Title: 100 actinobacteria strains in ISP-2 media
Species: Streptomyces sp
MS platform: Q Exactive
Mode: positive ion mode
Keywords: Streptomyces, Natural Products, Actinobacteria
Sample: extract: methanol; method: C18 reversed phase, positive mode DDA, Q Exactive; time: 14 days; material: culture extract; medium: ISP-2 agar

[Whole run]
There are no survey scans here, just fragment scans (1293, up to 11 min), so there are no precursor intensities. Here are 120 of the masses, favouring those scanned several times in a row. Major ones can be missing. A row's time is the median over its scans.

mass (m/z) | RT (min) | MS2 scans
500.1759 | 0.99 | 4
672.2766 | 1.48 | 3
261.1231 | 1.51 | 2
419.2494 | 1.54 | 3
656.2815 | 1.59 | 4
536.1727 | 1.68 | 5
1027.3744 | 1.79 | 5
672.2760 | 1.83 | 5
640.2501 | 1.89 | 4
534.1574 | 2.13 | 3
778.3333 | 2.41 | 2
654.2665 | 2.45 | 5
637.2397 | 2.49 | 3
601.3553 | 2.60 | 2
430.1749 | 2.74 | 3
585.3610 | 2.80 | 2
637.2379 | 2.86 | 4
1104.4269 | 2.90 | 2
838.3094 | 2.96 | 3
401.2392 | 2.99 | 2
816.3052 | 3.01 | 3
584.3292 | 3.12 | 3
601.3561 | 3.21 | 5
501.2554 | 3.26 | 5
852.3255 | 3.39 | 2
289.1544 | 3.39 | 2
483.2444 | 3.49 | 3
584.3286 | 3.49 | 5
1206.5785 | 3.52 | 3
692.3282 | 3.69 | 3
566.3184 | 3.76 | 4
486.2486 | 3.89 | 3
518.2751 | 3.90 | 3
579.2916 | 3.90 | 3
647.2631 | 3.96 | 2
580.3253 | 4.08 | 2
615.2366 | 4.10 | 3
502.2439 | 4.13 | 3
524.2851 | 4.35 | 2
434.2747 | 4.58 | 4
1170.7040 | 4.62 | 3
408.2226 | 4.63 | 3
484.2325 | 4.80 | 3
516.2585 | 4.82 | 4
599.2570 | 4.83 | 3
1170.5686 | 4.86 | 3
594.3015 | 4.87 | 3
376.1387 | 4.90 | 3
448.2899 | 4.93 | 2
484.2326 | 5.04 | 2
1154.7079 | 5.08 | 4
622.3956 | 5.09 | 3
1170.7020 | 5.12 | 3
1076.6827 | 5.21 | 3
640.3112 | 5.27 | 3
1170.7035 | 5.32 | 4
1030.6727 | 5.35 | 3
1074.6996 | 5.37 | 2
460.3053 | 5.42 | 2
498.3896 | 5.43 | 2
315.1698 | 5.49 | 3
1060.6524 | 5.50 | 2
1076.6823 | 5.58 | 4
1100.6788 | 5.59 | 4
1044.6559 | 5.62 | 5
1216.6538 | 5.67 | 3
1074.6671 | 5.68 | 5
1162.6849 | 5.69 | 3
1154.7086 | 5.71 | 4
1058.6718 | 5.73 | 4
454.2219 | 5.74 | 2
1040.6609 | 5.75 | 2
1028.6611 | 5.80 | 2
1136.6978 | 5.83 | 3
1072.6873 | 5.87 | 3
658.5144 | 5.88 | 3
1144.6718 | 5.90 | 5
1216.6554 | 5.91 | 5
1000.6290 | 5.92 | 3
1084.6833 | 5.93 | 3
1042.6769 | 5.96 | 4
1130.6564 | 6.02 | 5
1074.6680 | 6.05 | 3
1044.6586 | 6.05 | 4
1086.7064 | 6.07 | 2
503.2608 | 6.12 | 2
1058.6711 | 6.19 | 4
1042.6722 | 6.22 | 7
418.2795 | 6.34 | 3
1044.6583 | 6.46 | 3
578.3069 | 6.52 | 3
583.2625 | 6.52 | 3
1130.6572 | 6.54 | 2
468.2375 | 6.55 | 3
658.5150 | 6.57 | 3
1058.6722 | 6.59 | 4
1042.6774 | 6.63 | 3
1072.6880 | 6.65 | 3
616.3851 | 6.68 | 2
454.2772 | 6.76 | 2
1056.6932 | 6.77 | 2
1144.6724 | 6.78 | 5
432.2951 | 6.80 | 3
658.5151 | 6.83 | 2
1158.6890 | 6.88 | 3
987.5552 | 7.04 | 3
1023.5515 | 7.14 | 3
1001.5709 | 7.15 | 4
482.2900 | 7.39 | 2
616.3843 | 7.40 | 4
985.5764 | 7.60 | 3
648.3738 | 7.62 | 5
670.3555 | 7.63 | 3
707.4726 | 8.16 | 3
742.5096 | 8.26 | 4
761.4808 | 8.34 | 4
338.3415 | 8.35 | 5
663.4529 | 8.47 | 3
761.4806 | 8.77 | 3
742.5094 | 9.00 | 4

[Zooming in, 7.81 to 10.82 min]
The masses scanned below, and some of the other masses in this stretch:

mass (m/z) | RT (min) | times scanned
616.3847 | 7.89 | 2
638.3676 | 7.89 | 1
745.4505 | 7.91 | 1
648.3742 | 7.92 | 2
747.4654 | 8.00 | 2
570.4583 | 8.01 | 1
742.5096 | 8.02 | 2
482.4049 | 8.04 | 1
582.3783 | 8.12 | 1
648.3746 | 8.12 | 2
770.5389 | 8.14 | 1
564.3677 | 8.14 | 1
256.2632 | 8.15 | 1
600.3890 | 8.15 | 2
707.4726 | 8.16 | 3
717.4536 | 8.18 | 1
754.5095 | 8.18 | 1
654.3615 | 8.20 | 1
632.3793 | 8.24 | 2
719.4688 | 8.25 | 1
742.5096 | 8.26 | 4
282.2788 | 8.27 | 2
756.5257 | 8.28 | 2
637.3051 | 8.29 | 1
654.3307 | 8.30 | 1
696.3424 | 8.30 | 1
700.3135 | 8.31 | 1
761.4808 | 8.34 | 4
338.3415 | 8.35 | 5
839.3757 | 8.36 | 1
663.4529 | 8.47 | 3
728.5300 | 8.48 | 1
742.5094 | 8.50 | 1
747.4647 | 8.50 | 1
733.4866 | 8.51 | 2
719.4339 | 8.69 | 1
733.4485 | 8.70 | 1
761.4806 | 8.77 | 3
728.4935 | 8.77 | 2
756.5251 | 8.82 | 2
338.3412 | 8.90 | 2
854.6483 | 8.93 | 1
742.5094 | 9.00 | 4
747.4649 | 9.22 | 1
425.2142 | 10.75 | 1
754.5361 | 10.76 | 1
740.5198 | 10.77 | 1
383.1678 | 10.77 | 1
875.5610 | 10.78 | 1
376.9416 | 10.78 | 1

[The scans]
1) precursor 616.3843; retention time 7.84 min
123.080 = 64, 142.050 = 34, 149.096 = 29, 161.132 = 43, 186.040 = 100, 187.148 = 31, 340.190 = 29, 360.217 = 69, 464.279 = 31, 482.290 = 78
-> Tentative composition C35H54NO8+.
Assigned peaks:
  482.290 C29H40NO5+ (loss of C6H14O3)
  360.217 C21H30NO4+
  340.190 C21H26NO3+
  187.148 C14H19+
  186.040 C7H8NO5+
  161.132 C12H17+
  149.096 C10H13O+
  142.050 C6H8NO3+
  123.080 C8H11O+

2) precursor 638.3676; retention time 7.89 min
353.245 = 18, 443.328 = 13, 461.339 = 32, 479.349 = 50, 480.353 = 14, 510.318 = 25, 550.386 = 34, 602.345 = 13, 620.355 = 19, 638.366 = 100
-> Tentative composition C35H53NNaO8+. This ion alone may not settle the call.
Assigned peaks:
  638.366 C35H53NNaO8+ precursor
  620.355 C35H51NNaO7+ (loss of H2O)
  550.386 C33H53NNaO4+ (loss of C2O4)
  510.318 C29H45NNaO5+ (loss of C6H8O3)
  479.349 C30H48NaO3+ (loss of C5H5NO5)
  461.339 C30H46NaO2+ (loss of C5H7NO6)
  443.328 C30H44NaO+ (loss of C5H9NO7)
  353.245 C22H34NaO2+

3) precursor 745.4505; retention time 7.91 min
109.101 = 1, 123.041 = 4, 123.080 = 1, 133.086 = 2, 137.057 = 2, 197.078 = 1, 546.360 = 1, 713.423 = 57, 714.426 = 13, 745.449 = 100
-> Neutral losses: CH4O to 713.423. Candidate ion formulas, none certain: C40H66NaO11+, score 0.09.

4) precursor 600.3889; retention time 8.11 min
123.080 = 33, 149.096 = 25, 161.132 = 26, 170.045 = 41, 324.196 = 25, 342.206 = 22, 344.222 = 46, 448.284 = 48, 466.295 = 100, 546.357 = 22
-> Tentative composition C35H54NO7+.
Assigned peaks:
  546.357 C35H48NO4+ (loss of 3 H2O)
  466.295 C29H40NO4+ (loss of C6H14O3)
  344.222 C21H30NO3+
  342.206 C21H28NO3+
  324.196 C21H26NO2+
  170.045 C7H8NO4+
  161.132 C12H17+
  149.096 C10H13O+
  123.080 C8H11O+

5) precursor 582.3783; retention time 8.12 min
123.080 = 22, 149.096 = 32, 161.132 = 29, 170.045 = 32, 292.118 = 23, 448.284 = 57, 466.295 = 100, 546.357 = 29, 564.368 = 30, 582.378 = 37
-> Tentative composition C35H52NO6+.
Assigned peaks:
  582.378 C35H52NO6+ precursor
  564.368 C35H50NO5+ (loss of H2O)
  546.357 C35H48NO4+ (loss of 2 H2O)
  466.295 C29H40NO4+ (loss of C6H12O2)
  448.284 C29H38NO3+ (loss of C6H14O3)
  292.118 C15H18NO5+
  170.045 C7H8NO4+
  161.132 C12H17+
  149.096 C10H13O+
  123.080 C8H11O+

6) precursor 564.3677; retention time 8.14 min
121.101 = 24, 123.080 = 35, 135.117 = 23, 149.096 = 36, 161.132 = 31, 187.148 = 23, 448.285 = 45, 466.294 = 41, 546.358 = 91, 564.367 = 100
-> Tentative composition C35H50NO5+.
Assigned peaks:
  564.367 C35H50NO5+ precursor
  546.358 C35H48NO4+ (loss of H2O)
  466.294 C29H40NO4+ (loss of C6H10O)
  448.285 C29H38NO3+ (loss of C6H12O2)
  187.148 C14H19+
  161.132 C12H17+
  149.096 C10H13O+
  135.117 C10H15+
  123.080 C8H11O+
  121.101 C9H13+

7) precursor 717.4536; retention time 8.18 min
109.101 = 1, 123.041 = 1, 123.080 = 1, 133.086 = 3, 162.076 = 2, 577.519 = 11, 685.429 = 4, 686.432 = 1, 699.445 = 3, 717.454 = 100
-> Composition C39H66NaO10+; not identified further. This ion alone may not settle the call.

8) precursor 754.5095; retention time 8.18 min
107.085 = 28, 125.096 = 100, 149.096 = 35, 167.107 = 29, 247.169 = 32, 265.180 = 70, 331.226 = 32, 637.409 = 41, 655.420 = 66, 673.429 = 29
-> Likely formula C41H68O11 ([M+NH4]+, ion C41H72NO11+).
Assigned peaks:
  673.429 C39H61O9+
  655.420 C39H59O8+
  637.409 C39H57O7+
  331.226 C21H31O3+
  265.180 C16H25O3+
  247.169 C16H23O2+
  167.107 C10H15O2+
  149.096 C10H13O+
  125.096 C8H13O+
  107.085 C8H11+

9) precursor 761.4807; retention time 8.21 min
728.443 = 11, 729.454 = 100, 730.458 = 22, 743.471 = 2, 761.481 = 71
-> Likely formula C41H70O11 ([M+Na]+, ion C41H70NaO11+).
Assigned peaks:
  761.481 C41H70NaO11+ precursor
  729.454 C40H66NaO10+ (loss of CH4O)
Ranked candidates for C41H70O11 [M+Na]+:
  COC1CC(CC(O)CCC(C)C=C(C)C(=O)O)OC2(OC(C)(C3CCC(C)(C4OC(C5OC(OC)(OC)C(C)CC5C)CC4C)O3)CC2C)C1C (7%)
  COC1CC(CC2CCC(C)C(C(C)C(=O)O)O2)OC2(OC(C)(C3CCC(C)(C4OC(C5OC(CO)(OC)C(C)CC5C)CC4C)O3)CC2C)C1C (6%)
  COC(=O)C(C)C1OC(CC2CC(OC)C(C)C3(O2)OC(C)(C2CCC(C)(C4OC(C5OC(O)(CO)C(C)CC5C)CC4C)O2)CC3C)CCC1C (in silico) (3%)
  other (84%)

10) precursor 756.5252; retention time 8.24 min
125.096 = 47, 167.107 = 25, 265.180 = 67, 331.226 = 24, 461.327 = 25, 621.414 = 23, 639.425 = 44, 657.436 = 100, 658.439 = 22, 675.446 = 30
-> Elutes with scan 9, and together they fit one molecule, C41H70O11, as [M+Na]+ there and [M+NH4]+ here. Tentatively COCC1(O)OC(C2CC(C)C(C3(C)CCC(C4(C)CC(C)C5(OC(CC6CCC(C)C(C(C)C(=O)O)O6)CC(OC)C5C)O4)O3)O2)C(C)CC1C or a related isomer (C41H70O11, [M+NH4]+).
Assigned peaks:
  675.446 C39H63O9+
  657.436 C39H61O8+
  639.425 C39H59O7+
  461.327 C28H45O5+
  331.226 C21H31O3+
  265.180 C16H25O3+
  167.107 C10H15O2+
  125.096 C8H13O+

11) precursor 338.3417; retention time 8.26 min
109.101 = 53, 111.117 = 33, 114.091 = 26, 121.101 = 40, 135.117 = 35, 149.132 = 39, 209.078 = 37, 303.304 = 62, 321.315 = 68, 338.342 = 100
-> C22H43NO, [M+H]+: FA 22:1 amide or an isomer (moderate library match). The chain is known only by its carbons and double bonds.
Assigned peaks:
  338.342 C22H44NO+ precursor
  321.315 C22H41O+ (loss of NH3)
  303.304 C22H39+ (loss of H2O + NH3)
  149.132 C11H17+
  135.117 C10H15+
  121.101 C9H13+
  114.091 C6H12NO+
  111.117 C8H15+
  109.101 C8H13+

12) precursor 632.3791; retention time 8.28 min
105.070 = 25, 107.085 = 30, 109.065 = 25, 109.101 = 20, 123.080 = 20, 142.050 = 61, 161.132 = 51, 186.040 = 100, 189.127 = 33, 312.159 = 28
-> Tentative composition C35H54NO9+.
Assigned peaks:
  312.159 C19H22NO3+
  189.127 C13H17O+
  186.040 C7H8NO5+
  161.132 C12H17+
  142.050 C6H8NO3+
  123.080 C8H11O+
  109.101 C8H13+
  109.065 C7H9O+
  107.085 C8H11+
  105.070 C8H9+

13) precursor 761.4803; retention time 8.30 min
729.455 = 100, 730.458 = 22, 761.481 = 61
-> Elutes with scan 10, and the two masses fit one molecule, C41H70O11, as [M+NH4]+ there and [M+Na]+ here. The ion is then C41H70NaO11+.
Assigned peaks:
  761.481 C41H70NaO11+ precursor
  729.455 C40H66NaO10+ (loss of CH4O)
Ranked candidates for C41H70O11 [M+Na]+:
  COC1CC(CC2CCC(C)C(C(C)C(=O)O)O2)OC2(OC(C)(C3CCC(C)(C4OC(C5OC(CO)(OC)C(C)CC5C)CC4C)O3)CC2C)C1C (6%)
  COC1CC(CC(O)CCC(C)C=C(C)C(=O)O)OC2(OC(C)(C3CCC(C)(C4OC(C5OC(OC)(OC)C(C)CC5C)CC4C)O3)CC2C)C1C (4%)
  COC(=O)C(C)C1OC(CC2CC(OC)C(C)C3(O2)OC(C)(C2CCC(C)(C4OC(C5OC(O)(CO)C(C)CC5C)CC4C)O2)CC3C)CCC1C (in silico) (3%)
  other (87%)

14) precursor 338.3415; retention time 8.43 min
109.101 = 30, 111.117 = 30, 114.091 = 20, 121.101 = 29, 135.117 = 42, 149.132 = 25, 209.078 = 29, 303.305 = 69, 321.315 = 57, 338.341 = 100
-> Tentative: FA 22:1 amide (C22H43NO, [M+H]+). Double-bond position and branching are not determined.
Assigned peaks:
  338.341 C22H44NO+ precursor
  321.315 C22H41O+ (loss of NH3)
  303.305 C22H39+ (loss of H2O + NH3)
  149.132 C11H17+
  135.117 C10H15+
  121.101 C9H13+
  114.091 C6H12NO+
  111.117 C8H15+
  109.101 C8H13+

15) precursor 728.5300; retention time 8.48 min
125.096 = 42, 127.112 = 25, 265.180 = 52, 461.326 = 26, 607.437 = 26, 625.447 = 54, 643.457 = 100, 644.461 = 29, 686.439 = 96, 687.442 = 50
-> Likely formula C40H70O10 ([M+NH4]+, ion C40H74NO10+).
Assigned peaks:
  643.457 C39H63O7+
  625.447 C39H61O6+
  265.180 C16H25O3+
  127.112 C8H15O+
  125.096 C8H13O+
Ranked candidates for C40H70O10 [M+NH4]+:
  COC1CC(CC2CCC(C)C(C(C)CO)O2)OC2(OC(C)(C3CCC(C)(C4OC(C5OC(O)(CO)C(C)CC5C)CC4C)O3)CC2C)C1C (17%)
  COC1CC(CC2CCC(C)C(C(C)C(=O)O)O2)OC2(OC(C)(C3CCC(C)(C4OC(C(O)C(C)CC(C)C(C)O)CC4C)O3)CC2C)C1C (5%)
  other (78%)

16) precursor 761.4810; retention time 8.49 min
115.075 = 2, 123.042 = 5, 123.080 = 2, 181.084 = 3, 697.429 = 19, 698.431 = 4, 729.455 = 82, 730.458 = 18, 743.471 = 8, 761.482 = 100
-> This mass peaks at the same time as that of scan 10, and together they fit one molecule, C41H70O11, as [M+NH4]+ there and [M+Na]+ here. The ion is then C41H70NaO11+.
Assigned peaks:
  761.482 C41H70NaO11+ precursor
  743.471 C41H68NaO10+ (loss of H2O)
  729.455 C40H66NaO10+ (loss of CH4O)
  123.042 C5H8NaO2+
Ranked candidates for C41H70O11 [M+Na]+:
  COC1CC(CC(O)CCC(C)C=C(C)C(=O)O)OC2(OC(C)(C3CCC(C)(C4OC(C5OC(OC)(OC)C(C)CC5C)CC4C)O3)CC2C)C1C (7%)
  COC1CC(CC2CCC(C)C(C(C)C(=O)O)O2)OC2(OC(C)(C3CCC(C)(C4OC(C5OC(CO)(OC)C(C)CC5C)CC4C)O3)CC2C)C1C (6%)
  COC(=O)C(C)C1OC(CC2CC(OC)C(C)C3(O2)OC(C)(C2CCC(C)(C4OC(C5OC(O)(CO)C(C)CC5C)CC4C)O2)CC3C)CCC1C (in silico) (3%)
  other (84%)

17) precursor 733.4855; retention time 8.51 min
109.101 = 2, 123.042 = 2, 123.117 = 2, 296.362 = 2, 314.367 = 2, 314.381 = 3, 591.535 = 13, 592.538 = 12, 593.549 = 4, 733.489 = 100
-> Elutes with scan 15, and together they fit one molecule, C40H70O10, as [M+NH4]+ there and [M+Na]+ here. So this ion is probably C40H70NaO10+.

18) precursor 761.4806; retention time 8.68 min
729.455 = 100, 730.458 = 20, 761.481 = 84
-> Likely formula C41H70O11 ([M+Na]+, ion C41H70NaO11+).
Assigned peaks:
  761.481 C41H70NaO11+ precursor
  729.455 C40H66NaO10+ (loss of CH4O)
Ranked candidates for C41H70O11 [M+Na]+:
  COC1CC(CC2CCC(C)C(C(C)C(=O)O)O2)OC2(OC(C)(C3CCC(C)(C4OC(C5OC(CO)(OC)C(C)CC5C)CC4C)O3)CC2C)C1C (6%)
  COC1CC(CC(O)CCC(C)C=C(C)C(=O)O)OC2(OC(C)(C3CCC(C)(C4OC(C5OC(OC)(OC)C(C)CC5C)CC4C)O3)CC2C)C1C (4%)
  COC(=O)C(C)C1OC(CC2CC(OC)C(C)C3(O2)OC(C)(C2CCC(C)(C4OC(C5OC(O)(CO)C(C)CC5C)CC4C)O2)CC3C)CCC1C (in silico) (3%)
  other (87%)

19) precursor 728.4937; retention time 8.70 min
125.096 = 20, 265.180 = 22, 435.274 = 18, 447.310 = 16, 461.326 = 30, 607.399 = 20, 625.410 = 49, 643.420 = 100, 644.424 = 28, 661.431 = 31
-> Likely formula C39H66O11 ([M+NH4]+, ion C39H70NO11+).
Assigned peaks:
  661.431 C38H61O9+
  643.420 C38H59O8+
  625.410 C38H57O7+
  461.326 C28H45O5+
  447.310 C27H43O5+
  435.274 C25H39O6+
  265.180 C16H25O3+
  125.096 C8H13O+

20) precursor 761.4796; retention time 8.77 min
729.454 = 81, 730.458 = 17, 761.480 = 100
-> Likely formula C41H70O11 ([M+Na]+, ion C41H70NaO11+).
Assigned peaks:
  761.480 C41H70NaO11+ precursor
  729.454 C40H66NaO10+ (loss of CH4O)
Ranked candidates for C41H70O11 [M+Na]+:
  COC1CC(CC2CCC(C)C(C(C)C(=O)O)O2)OC2(OC(C)(C3CCC(C)(C4OC(C5OC(CO)(OC)C(C)CC5C)CC4C)O3)CC2C)C1C (6%)
  COC1CC(CC(O)CCC(C)C=C(C)C(=O)O)OC2(OC(C)(C3CCC(C)(C4OC(C5OC(OC)(OC)C(C)CC5C)CC4C)O3)CC2C)C1C (4%)
  COC(=O)C(C)C1OC(CC2CC(OC)C(C)C3(O2)OC(C)(C2CCC(C)(C4OC(C5OC(O)(CO)C(C)CC5C)CC4C)O2)CC3C)CCC1C (in silico) (3%)
  other (87%)

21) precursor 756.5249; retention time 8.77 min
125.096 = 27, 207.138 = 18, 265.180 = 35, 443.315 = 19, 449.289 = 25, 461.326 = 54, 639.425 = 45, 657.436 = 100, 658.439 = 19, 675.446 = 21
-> Elutes with scan 18, and the two masses fit one molecule, C41H70O11, as [M+Na]+ there and [M+NH4]+ here. Tentatively COCC1(O)OC(C2CC(C)C(C3(C)CCC(C4(C)CC(C)C5(OC(CC6CCC(C)C(C(C)C(=O)O)O6)CC(OC)C5C)O4)O3)O2)C(C)CC1C or a related isomer (C41H70O11, [M+NH4]+).
Assigned peaks:
  675.446 C39H63O9+
  657.436 C39H61O8+
  639.425 C39H59O7+
  461.326 C28H45O5+
  449.289 C26H41O6+
  265.180 C16H25O3+
  207.138 C13H19O2+
  125.096 C8H13O+

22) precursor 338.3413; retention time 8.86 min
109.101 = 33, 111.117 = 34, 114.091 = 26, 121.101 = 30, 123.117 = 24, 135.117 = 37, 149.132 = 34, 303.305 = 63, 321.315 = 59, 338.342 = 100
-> C22H43NO, seen as [M+H]+: FA 22:1 amide.
Assigned peaks:
  338.342 C22H44NO+ precursor
  321.315 C22H41O+ (loss of NH3)
  303.305 C22H39+ (loss of H2O + NH3)
  149.132 C11H17+
  135.117 C10H15+
  123.117 C9H15+
  121.101 C9H13+
  114.091 C6H12NO+
  111.117 C8H15+
  109.101 C8H13+

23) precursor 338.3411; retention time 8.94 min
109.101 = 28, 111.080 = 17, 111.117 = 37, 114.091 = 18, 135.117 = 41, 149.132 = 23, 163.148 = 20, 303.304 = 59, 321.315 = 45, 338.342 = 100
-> [M+H]+ of FA 22:1 amide, C22H43NO.
Assigned peaks:
  338.342 C22H44NO+ precursor
  321.315 C22H41O+ (loss of NH3)
  303.304 C22H39+ (loss of H2O + NH3)
  163.148 C12H19+
  149.132 C11H17+
  135.117 C10H15+
  114.091 C6H12NO+
  111.117 C8H15+
  111.080 C7H11O+
  109.101 C8H13+

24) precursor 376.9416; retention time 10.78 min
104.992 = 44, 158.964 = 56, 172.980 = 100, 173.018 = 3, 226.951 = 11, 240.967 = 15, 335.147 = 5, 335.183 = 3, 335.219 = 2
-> Reads as salt cluster ion (C6H7O10Na6+).

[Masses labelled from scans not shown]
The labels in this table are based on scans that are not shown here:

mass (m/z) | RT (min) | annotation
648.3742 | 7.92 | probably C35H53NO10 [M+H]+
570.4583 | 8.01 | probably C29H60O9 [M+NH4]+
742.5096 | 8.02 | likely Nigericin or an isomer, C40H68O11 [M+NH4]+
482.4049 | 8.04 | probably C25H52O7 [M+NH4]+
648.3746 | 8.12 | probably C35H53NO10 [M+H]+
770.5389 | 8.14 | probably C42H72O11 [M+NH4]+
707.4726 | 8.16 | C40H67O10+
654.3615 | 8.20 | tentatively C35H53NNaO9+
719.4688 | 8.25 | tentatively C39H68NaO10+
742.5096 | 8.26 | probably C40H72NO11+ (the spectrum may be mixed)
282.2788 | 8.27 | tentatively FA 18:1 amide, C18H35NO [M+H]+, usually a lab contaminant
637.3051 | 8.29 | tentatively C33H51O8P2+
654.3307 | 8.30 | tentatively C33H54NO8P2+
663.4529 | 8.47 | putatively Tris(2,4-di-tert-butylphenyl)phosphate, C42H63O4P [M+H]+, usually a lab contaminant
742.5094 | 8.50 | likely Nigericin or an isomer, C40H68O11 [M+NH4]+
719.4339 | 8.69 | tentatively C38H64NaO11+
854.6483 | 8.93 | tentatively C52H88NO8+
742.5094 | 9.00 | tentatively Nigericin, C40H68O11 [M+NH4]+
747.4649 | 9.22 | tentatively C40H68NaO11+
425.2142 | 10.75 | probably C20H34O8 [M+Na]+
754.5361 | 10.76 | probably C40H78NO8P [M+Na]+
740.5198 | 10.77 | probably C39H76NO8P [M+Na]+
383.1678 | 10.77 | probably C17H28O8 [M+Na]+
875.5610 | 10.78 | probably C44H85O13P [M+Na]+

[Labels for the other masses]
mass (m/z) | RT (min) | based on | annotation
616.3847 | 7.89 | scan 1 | tentatively C35H54NO8+
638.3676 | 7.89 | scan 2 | tentatively C35H53NNaO8+
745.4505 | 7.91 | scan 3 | unassigned
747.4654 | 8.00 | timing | probably [M+Na]+ of the molecule that gives 742.5096 (likely Nigericin or an isomer)
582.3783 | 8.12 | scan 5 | tentatively C35H52NO6+
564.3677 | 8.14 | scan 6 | tentatively C35H50NO5+
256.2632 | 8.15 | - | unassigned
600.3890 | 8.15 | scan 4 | tentatively C35H54NO7+
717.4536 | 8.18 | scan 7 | probably C39H66NaO10+
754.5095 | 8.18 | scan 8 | probably C41H68O11 [M+NH4]+
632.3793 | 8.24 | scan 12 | tentatively C35H54NO9+
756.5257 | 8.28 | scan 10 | tentatively COCC1(O)OC(C2CC(C)C(C3(C)CCC(C4(C)CC(C)C5(OC(CC6CCC(C)C(C(C)C(=O)O)O6)CC(OC)C5C)O4)O3)O2)C(C)CC1C or an isomer, C41H70O11 [M+NH4]+
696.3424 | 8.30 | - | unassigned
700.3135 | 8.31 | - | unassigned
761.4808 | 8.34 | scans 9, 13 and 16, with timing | probably [M+Na]+ of the molecule that gives 756.5257 (C41H70O11)
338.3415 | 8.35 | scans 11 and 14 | tentatively FA 22:1 amide or an isomer, C22H43NO [M+H]+, usually a lab contaminant
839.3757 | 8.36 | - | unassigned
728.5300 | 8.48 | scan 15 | probably C40H70O10 [M+NH4]+
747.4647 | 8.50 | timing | probably [M+Na]+ of the molecule that gives 742.5094 (likely Nigericin or an isomer)
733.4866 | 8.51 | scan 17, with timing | probably [M+Na]+ of the molecule that gives 728.5300 (C40H70O10)
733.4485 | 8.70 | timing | probably [M+Na]+ of the molecule that gives 728.4935 (C39H66O11)
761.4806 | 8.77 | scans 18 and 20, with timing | probably [M+Na]+ of the molecule that gives 756.5251 (C41H70O11)
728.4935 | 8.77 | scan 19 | probably C39H66O11 [M+NH4]+
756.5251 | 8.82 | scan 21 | tentatively COCC1(O)OC(C2CC(C)C(C3(C)CCC(C4(C)CC(C)C5(OC(CC6CCC(C)C(C(C)C(=O)O)O6)CC(OC)C5C)O4)O3)O2)C(C)CC1C or an isomer, C41H70O11 [M+NH4]+
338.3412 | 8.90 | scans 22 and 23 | putatively FA 22:1 amide, C22H43NO [M+H]+, usually a lab contaminant
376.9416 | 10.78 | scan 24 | probably a salt cluster ion

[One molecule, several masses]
- At 8.02 min, 2 masses probably come from one molecule, likely Nigericin or an isomer (C40H68O11): 742.5096 [M+NH4]+ and 747.4654 [M+Na]+.
- At 8.28 min, 2 masses probably come from one molecule, tentatively COCC1(O)OC(C2CC(C)C(C3(C)CCC(C4(C)CC(C)C5(OC(CC6CCC(C)C(C(C)C(=O)O)O6)CC(OC)C5C)O4)O3)O2)C(C)CC1C or an isomer (C41H70O11): 756.5257 [M+NH4]+ and 761.4808 [M+Na]+.
- At 8.48 min, 2 masses probably come from one molecule, C40H70O10: 728.5300 [M+NH4]+ and 733.4866 [M+Na]+.
- At 8.50 min, 2 masses probably come from one molecule, likely Nigericin or an isomer (C40H68O11): 742.5094 [M+NH4]+ and 747.4647 [M+Na]+.
- At 8.77 min, 2 masses probably come from one molecule, C39H66O11: 728.4935 [M+NH4]+ and 733.4485 [M+Na]+.
- At 8.82 min, 2 masses probably come from one molecule, tentatively COCC1(O)OC(C2CC(C)C(C3(C)CCC(C4(C)CC(C)C5(OC(CC6CCC(C)C(C(C)C(=O)O)O6)CC(OC)C5C)O4)O3)O2)C(C)CC1C or an isomer (C41H70O11): 756.5251 [M+NH4]+ and 761.4806 [M+Na]+.